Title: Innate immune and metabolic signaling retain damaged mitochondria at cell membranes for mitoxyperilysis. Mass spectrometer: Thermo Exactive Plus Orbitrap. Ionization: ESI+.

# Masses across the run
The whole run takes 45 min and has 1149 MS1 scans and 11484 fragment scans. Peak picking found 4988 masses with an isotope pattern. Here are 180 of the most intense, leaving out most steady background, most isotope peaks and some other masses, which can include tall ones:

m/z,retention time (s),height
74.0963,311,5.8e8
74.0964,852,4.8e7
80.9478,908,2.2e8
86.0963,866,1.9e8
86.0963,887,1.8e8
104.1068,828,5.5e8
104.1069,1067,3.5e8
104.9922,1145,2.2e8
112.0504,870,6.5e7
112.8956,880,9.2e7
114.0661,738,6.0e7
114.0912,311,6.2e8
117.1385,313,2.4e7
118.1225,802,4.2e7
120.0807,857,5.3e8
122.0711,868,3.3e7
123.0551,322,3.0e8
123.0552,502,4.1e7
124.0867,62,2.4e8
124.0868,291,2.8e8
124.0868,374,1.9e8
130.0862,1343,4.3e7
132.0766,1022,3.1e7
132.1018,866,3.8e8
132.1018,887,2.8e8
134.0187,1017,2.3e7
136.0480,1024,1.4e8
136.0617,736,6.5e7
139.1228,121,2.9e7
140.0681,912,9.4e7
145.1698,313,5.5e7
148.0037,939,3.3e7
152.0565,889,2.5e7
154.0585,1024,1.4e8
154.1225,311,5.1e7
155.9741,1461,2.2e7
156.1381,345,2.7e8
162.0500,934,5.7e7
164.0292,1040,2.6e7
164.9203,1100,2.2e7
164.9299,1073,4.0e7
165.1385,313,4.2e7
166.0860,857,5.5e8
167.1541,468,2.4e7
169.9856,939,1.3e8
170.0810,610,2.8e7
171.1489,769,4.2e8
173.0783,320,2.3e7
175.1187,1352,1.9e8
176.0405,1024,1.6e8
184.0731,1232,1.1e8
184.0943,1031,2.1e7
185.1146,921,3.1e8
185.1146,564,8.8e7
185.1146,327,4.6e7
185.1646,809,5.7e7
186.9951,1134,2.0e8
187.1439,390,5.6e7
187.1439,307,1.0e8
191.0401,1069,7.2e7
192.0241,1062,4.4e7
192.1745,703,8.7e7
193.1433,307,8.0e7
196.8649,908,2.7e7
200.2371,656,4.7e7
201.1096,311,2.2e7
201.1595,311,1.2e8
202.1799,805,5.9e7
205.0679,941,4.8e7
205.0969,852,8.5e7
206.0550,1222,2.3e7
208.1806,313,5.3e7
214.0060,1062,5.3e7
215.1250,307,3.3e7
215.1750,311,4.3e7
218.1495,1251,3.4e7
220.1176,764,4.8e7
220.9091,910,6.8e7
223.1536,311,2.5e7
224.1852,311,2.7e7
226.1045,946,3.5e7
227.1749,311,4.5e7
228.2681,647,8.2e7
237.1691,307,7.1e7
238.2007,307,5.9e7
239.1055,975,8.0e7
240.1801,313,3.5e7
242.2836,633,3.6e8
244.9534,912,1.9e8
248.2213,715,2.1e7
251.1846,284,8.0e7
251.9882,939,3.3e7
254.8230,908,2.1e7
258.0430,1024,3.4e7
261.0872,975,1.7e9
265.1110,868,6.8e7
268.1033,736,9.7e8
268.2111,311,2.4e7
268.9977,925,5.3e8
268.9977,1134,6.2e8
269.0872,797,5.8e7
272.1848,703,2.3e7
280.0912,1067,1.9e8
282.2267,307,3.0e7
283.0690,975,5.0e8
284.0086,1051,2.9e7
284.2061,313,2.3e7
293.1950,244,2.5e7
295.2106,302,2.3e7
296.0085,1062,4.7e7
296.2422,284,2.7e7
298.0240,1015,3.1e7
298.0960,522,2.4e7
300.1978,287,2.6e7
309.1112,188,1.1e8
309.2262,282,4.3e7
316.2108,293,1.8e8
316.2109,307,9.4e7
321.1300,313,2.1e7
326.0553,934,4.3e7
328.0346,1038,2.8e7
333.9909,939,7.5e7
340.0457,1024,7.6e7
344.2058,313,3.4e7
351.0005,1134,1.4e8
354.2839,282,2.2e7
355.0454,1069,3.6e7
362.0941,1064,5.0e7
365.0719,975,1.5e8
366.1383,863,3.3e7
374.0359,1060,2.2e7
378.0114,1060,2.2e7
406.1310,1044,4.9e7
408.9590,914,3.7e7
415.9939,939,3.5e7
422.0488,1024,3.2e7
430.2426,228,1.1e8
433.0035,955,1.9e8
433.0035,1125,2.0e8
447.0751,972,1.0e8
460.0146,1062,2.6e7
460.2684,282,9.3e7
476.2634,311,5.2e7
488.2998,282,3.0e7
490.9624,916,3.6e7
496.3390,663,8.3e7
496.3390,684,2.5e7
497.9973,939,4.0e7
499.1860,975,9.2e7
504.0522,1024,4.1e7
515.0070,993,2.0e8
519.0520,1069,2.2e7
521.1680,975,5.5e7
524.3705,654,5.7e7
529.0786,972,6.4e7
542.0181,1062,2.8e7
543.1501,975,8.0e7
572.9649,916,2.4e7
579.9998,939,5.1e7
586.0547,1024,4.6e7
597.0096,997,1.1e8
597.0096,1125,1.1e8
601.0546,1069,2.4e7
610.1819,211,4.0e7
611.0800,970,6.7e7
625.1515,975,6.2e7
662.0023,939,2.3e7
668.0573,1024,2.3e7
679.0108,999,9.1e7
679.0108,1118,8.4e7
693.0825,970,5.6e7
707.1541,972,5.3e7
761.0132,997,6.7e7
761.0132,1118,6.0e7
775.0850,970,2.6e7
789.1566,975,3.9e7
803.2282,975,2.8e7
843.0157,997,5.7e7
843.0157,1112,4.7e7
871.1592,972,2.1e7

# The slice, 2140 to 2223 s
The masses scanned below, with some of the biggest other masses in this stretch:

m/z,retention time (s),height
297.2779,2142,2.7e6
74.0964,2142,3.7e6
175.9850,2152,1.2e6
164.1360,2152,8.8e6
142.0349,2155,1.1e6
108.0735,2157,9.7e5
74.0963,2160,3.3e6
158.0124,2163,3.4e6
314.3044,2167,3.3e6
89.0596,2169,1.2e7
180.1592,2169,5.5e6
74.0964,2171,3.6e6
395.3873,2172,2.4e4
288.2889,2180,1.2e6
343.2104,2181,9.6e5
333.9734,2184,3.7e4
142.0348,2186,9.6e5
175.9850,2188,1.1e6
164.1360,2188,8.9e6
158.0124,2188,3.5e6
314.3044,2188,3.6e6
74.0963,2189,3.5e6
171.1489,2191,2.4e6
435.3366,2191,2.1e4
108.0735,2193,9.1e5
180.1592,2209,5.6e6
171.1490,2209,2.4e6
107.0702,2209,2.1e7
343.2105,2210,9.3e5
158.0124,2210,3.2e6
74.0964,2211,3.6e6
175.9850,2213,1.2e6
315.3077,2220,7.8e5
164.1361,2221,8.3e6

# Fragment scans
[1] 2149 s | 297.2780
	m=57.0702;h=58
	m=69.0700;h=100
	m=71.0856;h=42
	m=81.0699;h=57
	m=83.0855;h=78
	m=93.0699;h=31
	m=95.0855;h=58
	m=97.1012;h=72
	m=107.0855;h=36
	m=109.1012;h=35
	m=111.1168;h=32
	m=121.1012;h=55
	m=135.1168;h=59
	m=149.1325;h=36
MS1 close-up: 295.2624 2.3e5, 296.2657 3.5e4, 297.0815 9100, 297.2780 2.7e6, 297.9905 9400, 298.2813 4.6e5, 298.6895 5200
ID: A weak lead: FA 18:1 methyl ester, C19H36O2, [M+H]+.
Annotated peaks:
- 57.0702 = C4H9+
- 69.0700 = C5H9+
- 71.0856 = C5H11+
- 81.0699 = C6H9+
- 83.0855 = C6H11+
- 93.0699 = C7H9+
- 95.0855 = C7H11+
- 97.1012 = C7H13+
- 107.0855 = C8H11+
- 109.1012 = C8H13+
- 111.1168 = C8H15+
- 121.1012 = C9H13+
- 135.1168 = C10H15+
- 149.1325 = C11H17+

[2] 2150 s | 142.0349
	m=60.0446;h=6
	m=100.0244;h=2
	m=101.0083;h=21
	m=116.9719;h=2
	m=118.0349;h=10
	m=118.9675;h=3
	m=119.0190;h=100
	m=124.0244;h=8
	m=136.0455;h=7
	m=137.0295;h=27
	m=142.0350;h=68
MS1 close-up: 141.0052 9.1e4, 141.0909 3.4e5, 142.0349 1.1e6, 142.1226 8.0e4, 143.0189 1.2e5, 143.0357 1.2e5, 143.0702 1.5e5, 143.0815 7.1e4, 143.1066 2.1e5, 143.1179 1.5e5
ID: Reads as magnesium adduct ion (MgC4H8NO3+).

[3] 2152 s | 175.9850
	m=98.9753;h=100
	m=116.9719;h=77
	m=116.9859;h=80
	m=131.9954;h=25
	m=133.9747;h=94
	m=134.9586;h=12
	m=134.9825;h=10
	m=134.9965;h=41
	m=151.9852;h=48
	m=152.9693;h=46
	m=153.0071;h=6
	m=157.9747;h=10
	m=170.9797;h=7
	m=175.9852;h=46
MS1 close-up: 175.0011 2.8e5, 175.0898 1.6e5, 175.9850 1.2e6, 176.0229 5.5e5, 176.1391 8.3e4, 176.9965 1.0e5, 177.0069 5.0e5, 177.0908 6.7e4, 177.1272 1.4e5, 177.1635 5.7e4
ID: Likely inorganic or metal-containing ion.

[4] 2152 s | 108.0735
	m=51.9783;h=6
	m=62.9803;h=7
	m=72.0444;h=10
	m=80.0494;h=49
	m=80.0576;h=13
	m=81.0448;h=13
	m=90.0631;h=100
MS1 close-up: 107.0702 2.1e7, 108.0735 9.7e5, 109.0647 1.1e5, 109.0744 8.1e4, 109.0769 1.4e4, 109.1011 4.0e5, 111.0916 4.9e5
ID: Tentative composition C4H11O3+. The selected precursor is its M+1 isotope peak.

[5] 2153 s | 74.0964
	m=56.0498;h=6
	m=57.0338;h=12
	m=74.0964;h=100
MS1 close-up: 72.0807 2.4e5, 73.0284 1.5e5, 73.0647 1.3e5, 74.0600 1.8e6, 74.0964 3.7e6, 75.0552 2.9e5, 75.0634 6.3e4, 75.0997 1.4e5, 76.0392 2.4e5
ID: Tentative composition C4H12N+.

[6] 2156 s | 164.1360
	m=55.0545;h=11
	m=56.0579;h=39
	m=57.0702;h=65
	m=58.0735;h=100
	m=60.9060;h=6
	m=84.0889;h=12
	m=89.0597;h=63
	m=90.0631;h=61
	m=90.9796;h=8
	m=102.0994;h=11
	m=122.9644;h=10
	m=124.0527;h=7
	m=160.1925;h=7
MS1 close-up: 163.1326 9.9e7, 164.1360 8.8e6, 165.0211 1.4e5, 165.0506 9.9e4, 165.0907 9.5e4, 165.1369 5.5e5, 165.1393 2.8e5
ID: No formula scored well. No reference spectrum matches.

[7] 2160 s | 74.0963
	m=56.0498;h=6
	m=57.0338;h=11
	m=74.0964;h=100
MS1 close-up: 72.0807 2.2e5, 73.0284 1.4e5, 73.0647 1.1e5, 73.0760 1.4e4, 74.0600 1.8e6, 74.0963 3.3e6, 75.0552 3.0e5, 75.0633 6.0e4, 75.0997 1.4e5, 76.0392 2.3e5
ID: Tentative composition C4H12N+.

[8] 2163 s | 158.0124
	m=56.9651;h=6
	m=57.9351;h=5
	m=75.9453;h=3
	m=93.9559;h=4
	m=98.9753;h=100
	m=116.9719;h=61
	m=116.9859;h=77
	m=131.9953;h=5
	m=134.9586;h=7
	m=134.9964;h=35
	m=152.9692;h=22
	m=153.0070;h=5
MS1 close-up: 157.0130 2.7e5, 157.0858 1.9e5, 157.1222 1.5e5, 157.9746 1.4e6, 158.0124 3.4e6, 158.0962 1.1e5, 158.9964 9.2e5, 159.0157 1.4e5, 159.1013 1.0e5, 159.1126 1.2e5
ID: Likely inorganic or metal-containing ion.

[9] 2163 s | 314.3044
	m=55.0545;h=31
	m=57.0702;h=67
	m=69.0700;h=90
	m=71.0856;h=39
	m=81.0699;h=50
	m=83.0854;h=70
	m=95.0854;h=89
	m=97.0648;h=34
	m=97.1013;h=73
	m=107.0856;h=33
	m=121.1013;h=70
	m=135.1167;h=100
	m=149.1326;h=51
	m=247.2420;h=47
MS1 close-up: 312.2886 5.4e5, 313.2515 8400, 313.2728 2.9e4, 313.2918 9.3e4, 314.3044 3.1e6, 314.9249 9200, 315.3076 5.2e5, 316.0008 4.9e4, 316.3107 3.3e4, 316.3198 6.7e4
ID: Ion C19H40NO2+, likely [M+NH4]+ of C19H36O2; structure open.
Annotated peaks:
- 55.0545 = C4H7+
- 57.0702 = C4H9+
- 69.0700 = C5H9+
- 71.0856 = C5H11+
- 81.0699 = C6H9+
- 83.0854 = C6H11+
- 95.0854 = C7H11+
- 97.0648 = C6H9O+
- 97.1013 = C7H13+
- 107.0856 = C8H11+
- 121.1013 = C9H13+
- 135.1167 = C10H15+
- 149.1326 = C11H17+
- 247.2420 = C18H31+

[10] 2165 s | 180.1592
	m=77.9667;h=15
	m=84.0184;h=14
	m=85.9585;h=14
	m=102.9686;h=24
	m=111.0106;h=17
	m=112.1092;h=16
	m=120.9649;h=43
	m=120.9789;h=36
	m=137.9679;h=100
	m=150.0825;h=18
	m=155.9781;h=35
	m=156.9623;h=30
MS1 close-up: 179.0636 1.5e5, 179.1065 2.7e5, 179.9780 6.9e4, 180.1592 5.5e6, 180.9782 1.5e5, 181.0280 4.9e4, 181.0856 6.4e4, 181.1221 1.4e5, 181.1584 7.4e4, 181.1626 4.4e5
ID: Likely inorganic or metal-containing ion. This scan alone may not settle the call.

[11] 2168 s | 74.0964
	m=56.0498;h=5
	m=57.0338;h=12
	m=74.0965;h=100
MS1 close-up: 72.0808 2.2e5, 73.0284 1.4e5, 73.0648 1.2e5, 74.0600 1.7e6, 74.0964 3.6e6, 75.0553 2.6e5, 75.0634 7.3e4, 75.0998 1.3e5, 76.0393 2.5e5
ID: Tentative composition C4H12N+.

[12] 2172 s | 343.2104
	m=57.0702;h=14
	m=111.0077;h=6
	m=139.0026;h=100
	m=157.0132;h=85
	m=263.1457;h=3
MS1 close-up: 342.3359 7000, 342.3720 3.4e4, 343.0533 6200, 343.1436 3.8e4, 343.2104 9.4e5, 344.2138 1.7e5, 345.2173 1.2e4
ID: [M+H]+ of C18H30O6; a weak lead is tributyl (Z)-prop-1-ene-1,2,3-tricarboxylate, CCCCOC(=O)C=C(CC(=O)OCCCC)C(=O)OCCCC or something close to it. Class: Carboxylic acids and derivatives.
Annotated peaks:
- 57.0702 = C4H9+
- 111.0077 = C5H3O3+
- 157.0132 = C6H5O5+

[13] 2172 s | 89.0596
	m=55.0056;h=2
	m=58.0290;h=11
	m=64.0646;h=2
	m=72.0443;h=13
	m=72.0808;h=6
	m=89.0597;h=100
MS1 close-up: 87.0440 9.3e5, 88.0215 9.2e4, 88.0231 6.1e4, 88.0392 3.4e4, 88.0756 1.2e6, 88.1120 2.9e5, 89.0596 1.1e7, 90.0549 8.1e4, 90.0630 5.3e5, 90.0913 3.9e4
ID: Tentative composition C4H9O2+. Another ion of the same compound would help confirm this.

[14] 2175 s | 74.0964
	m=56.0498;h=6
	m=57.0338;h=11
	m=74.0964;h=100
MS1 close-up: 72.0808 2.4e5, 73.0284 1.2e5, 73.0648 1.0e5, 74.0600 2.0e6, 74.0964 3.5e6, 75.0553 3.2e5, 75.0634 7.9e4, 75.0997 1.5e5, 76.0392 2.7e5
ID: Tentative composition C4H12N+.

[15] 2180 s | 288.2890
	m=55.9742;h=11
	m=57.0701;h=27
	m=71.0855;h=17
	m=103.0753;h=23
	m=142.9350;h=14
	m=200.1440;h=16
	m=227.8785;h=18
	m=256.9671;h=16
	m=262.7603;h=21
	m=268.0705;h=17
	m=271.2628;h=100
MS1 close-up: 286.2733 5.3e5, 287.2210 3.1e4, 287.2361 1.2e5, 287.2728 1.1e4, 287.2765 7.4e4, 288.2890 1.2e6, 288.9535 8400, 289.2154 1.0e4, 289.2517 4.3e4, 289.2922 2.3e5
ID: Ion C17H38NO2+, likely [M+NH4]+ of C17H34O2; structure open.
Annotated peaks:
- 57.0701 = C4H9+
- 71.0855 = C5H11+
- 103.0753 = C5H11O2+
- 271.2628 = C17H35O2+
Chance of each structure for C17H34O2 [M+NH4]+:
- 0.47 FA 17:0, CCCCCCCCCCCCCCCCC(=O)O
- 0.08 4-dodecoxy-3-methylbutan-2-one, CCCCCCCCCCCCOCC(C)C(C)=O
- 0.45 something else

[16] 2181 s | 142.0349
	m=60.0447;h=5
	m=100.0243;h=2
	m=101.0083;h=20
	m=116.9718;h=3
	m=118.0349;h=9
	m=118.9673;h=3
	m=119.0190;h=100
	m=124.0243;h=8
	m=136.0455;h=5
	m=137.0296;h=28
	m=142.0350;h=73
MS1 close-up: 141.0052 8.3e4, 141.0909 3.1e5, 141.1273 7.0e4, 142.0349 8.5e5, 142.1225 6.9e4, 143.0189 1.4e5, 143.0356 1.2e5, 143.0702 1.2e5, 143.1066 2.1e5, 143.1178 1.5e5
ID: Reads as magnesium adduct ion (MgC4H8NO3+).

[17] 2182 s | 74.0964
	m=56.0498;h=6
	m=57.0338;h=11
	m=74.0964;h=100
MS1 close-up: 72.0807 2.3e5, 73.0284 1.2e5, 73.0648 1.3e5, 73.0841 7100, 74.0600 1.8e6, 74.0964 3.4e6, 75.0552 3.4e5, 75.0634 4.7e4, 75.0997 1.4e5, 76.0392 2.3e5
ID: Tentative composition C4H12N+.

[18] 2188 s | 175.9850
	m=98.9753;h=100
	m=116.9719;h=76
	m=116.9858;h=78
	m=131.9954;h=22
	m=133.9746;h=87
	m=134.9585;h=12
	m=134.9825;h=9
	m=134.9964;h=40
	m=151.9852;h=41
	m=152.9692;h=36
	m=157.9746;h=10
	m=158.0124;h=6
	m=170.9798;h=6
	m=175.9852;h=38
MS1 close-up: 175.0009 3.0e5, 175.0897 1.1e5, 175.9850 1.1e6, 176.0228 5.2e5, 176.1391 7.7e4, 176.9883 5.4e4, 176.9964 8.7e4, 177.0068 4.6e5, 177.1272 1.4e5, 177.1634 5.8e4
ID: Likely inorganic or metal-containing ion.

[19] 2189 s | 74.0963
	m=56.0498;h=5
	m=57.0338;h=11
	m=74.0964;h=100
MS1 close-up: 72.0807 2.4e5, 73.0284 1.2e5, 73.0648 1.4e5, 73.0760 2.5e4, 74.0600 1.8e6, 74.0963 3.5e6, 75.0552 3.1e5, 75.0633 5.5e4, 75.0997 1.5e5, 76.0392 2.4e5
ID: Tentative composition C4H12N+.

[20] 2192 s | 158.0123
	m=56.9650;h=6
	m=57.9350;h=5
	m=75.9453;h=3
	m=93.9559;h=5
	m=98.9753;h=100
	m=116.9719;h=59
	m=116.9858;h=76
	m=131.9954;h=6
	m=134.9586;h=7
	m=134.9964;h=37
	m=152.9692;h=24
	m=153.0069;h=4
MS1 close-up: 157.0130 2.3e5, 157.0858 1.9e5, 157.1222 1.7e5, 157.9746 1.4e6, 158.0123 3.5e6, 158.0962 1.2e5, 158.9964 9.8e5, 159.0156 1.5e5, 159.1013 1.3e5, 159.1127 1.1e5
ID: Likely inorganic or metal-containing ion.

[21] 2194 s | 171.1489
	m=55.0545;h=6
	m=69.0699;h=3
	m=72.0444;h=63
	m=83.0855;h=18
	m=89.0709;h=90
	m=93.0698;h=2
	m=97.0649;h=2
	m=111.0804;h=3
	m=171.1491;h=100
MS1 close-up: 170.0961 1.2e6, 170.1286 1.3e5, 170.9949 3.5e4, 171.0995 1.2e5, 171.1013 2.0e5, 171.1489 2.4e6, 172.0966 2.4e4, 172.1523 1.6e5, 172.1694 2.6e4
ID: Ion C9H19N2O+, likely [M+H]+ of C9H18N2O; structure open.
Annotated peaks:
- 55.0545 = C4H7+
- 72.0444 = C3H6NO+
- 83.0855 = C6H11+
- 89.0709 = C3H9N2O+
- 171.1491 = C9H19N2O+ precursor
Chance of each structure for C9H18N2O [M+H]+:
- 0.28 3-Cyclohexyl-1,1-dimethylurea, CN(C)C(=O)NC1CCCCC1
- 0.72 something else

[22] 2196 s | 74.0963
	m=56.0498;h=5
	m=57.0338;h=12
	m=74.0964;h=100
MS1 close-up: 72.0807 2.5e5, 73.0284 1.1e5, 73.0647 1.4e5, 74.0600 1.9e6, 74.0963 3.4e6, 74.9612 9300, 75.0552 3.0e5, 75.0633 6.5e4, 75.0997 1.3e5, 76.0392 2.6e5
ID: Tentative composition C4H12N+.

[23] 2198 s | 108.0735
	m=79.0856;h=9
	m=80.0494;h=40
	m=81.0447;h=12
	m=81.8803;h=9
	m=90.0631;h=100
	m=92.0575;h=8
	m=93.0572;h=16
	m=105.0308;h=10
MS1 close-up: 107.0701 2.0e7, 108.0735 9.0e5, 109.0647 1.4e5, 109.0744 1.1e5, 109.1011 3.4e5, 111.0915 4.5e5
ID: Tentative composition C4H11O3+. The selected precursor is its M+1 isotope peak.

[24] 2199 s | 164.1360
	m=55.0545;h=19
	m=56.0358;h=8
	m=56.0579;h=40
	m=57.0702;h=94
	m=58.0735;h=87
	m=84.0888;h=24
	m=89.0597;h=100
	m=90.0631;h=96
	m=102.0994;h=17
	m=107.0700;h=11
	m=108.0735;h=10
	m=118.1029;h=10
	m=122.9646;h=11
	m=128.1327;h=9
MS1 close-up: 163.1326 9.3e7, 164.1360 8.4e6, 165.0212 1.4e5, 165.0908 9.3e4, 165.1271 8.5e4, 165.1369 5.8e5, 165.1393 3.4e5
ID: Mass differences fit C4H8 to 108.0735. No formula scored well. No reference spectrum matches.

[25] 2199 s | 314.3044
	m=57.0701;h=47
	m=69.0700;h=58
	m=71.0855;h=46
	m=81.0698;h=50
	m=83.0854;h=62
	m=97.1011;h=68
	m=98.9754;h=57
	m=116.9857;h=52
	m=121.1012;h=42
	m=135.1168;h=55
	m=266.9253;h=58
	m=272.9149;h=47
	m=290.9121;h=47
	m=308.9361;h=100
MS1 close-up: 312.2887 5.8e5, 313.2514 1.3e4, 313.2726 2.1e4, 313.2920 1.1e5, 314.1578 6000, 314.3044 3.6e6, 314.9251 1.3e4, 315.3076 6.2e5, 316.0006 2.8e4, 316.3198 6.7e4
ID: Ion formula C19H40NO2+; adduct and structure open.
Annotated peaks:
- 57.0701 = C4H9+
- 69.0700 = C5H9+
- 71.0855 = C5H11+
- 81.0698 = C6H9+
- 83.0854 = C6H11+
- 97.1011 = C7H13+
- 121.1012 = C9H13+
- 135.1168 = C10H15+

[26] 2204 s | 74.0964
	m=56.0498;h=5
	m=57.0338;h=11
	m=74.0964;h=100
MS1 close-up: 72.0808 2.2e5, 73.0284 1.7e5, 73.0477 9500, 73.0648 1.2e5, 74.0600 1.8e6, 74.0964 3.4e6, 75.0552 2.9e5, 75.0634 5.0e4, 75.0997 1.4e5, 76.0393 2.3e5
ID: Tentative composition C4H12N+.

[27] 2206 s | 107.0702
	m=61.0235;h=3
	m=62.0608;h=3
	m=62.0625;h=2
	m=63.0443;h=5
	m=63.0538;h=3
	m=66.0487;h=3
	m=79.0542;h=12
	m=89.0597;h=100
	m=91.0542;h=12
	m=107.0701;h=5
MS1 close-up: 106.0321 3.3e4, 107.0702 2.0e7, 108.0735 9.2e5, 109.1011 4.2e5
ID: [M+H]+ of C4H10O3; best candidate, uncertain: Diethylene glycol, OCCOCCO. This spectrum alone may not be enough to confirm it.
Annotated peaks:
- 63.0443 = C2H7O2+
- 89.0597 = C4H9O2+
- 107.0701 = C4H11O3+ precursor
Chance of each structure for C4H10O3 [M+H]+:
- 0.55 Diethylene glycol, OCCOCCO
- 0.45 something else

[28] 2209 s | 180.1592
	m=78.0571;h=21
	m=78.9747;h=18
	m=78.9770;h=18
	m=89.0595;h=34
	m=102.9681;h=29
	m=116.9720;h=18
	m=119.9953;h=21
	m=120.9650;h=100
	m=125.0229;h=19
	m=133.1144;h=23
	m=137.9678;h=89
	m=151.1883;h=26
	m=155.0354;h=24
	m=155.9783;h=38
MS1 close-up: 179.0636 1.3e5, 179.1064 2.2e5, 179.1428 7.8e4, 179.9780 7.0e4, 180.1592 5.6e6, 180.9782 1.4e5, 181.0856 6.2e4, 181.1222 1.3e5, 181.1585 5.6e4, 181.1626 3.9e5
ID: Likely inorganic or metal-containing ion. This scan alone may not settle the call.

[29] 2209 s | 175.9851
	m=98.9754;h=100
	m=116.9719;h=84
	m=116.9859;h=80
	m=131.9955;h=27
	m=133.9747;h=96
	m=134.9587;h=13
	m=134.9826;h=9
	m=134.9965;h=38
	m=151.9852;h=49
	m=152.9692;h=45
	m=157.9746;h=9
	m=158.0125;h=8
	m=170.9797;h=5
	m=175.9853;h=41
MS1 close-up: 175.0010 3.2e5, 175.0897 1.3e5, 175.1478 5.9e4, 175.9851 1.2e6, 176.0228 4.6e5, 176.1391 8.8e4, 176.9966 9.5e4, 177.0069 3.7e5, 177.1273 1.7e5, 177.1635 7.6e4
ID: Likely inorganic or metal-containing ion.

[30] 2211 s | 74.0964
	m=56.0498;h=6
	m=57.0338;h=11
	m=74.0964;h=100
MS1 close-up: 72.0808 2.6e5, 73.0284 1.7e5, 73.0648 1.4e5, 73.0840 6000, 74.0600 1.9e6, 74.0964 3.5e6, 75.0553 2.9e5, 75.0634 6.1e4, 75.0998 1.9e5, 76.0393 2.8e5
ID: Tentative composition C4H12N+.

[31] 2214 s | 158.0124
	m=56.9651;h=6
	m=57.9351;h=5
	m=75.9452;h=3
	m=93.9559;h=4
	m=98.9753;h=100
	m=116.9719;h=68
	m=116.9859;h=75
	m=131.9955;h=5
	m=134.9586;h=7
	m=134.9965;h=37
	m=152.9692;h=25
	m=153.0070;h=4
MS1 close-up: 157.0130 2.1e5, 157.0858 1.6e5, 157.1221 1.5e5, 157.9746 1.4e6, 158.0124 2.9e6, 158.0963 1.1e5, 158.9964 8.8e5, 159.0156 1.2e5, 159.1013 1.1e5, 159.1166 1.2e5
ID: Likely inorganic or metal-containing ion.

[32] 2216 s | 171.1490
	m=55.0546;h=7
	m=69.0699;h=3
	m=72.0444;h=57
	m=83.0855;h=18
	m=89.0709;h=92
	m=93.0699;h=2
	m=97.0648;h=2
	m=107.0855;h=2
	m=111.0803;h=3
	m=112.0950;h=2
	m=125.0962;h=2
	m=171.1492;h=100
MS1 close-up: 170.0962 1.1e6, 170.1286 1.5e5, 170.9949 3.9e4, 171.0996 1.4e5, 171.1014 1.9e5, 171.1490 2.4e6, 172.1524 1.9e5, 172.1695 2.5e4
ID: Ion C9H19N2O+, likely [M+H]+ of C9H18N2O; structure open.
Annotated peaks:
- 55.0546 = C4H7+
- 72.0444 = C3H6NO+
- 83.0855 = C6H11+
- 89.0709 = C3H9N2O+
- 171.1492 = C9H19N2O+ precursor
Chance of each structure for C9H18N2O [M+H]+:
- 0.28 3-Cyclohexyl-1,1-dimethylurea, CN(C)C(=O)NC1CCCCC1
- 0.72 something else

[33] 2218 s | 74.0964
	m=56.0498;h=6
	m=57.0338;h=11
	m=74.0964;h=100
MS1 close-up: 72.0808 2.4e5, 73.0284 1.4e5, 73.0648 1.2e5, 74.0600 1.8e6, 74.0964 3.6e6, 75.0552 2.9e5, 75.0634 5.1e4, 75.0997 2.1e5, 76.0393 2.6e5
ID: Tentative composition C4H12N+.

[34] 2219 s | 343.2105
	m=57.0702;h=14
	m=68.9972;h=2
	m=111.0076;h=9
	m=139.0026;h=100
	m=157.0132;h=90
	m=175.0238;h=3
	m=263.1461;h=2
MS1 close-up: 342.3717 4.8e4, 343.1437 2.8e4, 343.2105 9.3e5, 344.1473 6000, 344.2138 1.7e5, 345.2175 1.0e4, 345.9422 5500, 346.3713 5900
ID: [M+H]+ of C18H30O6; a weak lead is tributyl (Z)-prop-1-ene-1,2,3-tricarboxylate, CCCCOC(=O)C=C(CC(=O)OCCCC)C(=O)OCCCC or something close to it. Class: Carboxylic acids and derivatives.
Annotated peaks:
- 57.0702 = C4H9+
- 111.0076 = C5H3O3+
- 157.0132 = C6H5O5+

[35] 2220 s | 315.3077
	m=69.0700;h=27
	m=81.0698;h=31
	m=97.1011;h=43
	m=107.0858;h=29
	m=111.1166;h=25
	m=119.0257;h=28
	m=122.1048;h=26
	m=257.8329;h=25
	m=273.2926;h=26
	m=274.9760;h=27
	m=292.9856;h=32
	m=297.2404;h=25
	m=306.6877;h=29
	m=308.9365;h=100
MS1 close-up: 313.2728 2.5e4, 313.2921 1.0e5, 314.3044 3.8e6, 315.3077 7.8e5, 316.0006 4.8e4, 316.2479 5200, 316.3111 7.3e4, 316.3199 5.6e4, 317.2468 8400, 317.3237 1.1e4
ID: Ion formula C19H40NO2+; adduct and structure open. The selected precursor is its M+1 isotope peak.

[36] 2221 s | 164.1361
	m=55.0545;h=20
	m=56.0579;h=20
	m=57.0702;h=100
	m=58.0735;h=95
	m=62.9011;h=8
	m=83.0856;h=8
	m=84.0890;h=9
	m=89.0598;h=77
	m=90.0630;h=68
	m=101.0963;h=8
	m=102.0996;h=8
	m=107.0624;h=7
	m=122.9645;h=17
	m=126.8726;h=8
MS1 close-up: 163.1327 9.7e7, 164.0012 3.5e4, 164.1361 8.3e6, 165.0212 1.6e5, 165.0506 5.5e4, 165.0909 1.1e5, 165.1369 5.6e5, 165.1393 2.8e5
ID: No formula scored well. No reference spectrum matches.

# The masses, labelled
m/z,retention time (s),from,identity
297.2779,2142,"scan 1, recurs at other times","tentatively FA 18:1 methyl ester, C19H36O2 [M+H]+ (perhaps background, or a peak's tail)"
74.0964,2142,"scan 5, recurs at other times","tentatively C4H12N+ (perhaps background, or a peak's tail)"
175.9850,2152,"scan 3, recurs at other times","probably an inorganic or metal-containing ion (perhaps background, or a peak's tail)"
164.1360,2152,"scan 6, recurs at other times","unlabelled (perhaps background, or a peak's tail)"
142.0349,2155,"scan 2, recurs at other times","probably a magnesium adduct ion (perhaps background, or a peak's tail)"
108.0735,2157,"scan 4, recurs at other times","perhaps an isotope peak of C4H11O3+ (perhaps background, or a peak's tail)"
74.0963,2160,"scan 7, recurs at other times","tentatively C4H12N+ (perhaps background, or a peak's tail)"
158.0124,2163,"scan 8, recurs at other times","probably an inorganic or metal-containing ion (perhaps background, or a peak's tail)"
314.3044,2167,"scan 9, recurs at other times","probably C19H36O2 [M+NH4]+ (perhaps background, or a peak's tail)"
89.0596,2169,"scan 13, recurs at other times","tentatively C4H9O2+ (perhaps background, or a peak's tail)"
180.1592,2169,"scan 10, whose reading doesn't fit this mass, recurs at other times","unlabelled (perhaps background, or a peak's tail)"
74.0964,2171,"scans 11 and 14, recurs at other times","tentatively C4H12N+ (perhaps background, or a peak's tail)"
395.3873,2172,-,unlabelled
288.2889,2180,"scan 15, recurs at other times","probably C17H34O2 [M+NH4]+ (perhaps background, or a peak's tail)"
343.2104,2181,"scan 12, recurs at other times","tentatively tributyl (Z)-prop-1-ene-1,2,3-tricarboxylate or an isomer, C18H30O6 [M+H]+, usually a lab contaminant (perhaps background, or a peak's tail)"
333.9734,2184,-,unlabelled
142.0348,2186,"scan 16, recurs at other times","probably a magnesium adduct ion (perhaps background, or a peak's tail)"
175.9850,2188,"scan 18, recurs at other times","probably an inorganic or metal-containing ion (perhaps background, or a peak's tail)"
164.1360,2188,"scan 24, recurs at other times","unlabelled (perhaps background, or a peak's tail)"
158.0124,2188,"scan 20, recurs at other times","probably an inorganic or metal-containing ion (perhaps background, or a peak's tail)"
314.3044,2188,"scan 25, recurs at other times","C19H40NO2+ (perhaps background, or a peak's tail)"
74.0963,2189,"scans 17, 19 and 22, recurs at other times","tentatively C4H12N+ (perhaps background, or a peak's tail)"
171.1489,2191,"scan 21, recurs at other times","probably C9H18N2O [M+H]+ (perhaps background, or a peak's tail)"
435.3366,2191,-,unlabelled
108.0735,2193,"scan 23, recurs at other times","perhaps an isotope peak of C4H11O3+ (perhaps background, or a peak's tail)"
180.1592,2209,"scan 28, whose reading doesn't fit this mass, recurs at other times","unlabelled (perhaps background, or a peak's tail)"
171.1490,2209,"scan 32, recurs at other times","probably C9H18N2O [M+H]+ (perhaps background, or a peak's tail)"
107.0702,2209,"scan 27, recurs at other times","tentatively Diethylene glycol, C4H10O3 [M+H]+, usually a lab contaminant (perhaps background, or a peak's tail)"
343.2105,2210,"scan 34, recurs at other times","tentatively tributyl (Z)-prop-1-ene-1,2,3-tricarboxylate or an isomer, C18H30O6 [M+H]+, usually a lab contaminant (perhaps background, or a peak's tail)"
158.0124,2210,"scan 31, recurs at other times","probably an inorganic or metal-containing ion (perhaps background, or a peak's tail)"
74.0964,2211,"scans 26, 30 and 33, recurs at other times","tentatively C4H12N+ (perhaps background, or a peak's tail)"
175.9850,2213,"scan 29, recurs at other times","probably an inorganic or metal-containing ion (perhaps background, or a peak's tail)"
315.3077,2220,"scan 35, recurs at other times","perhaps an isotope peak of C19H40NO2+ (perhaps background, or a peak's tail)"
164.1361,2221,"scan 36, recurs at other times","unlabelled (perhaps background, or a peak's tail)"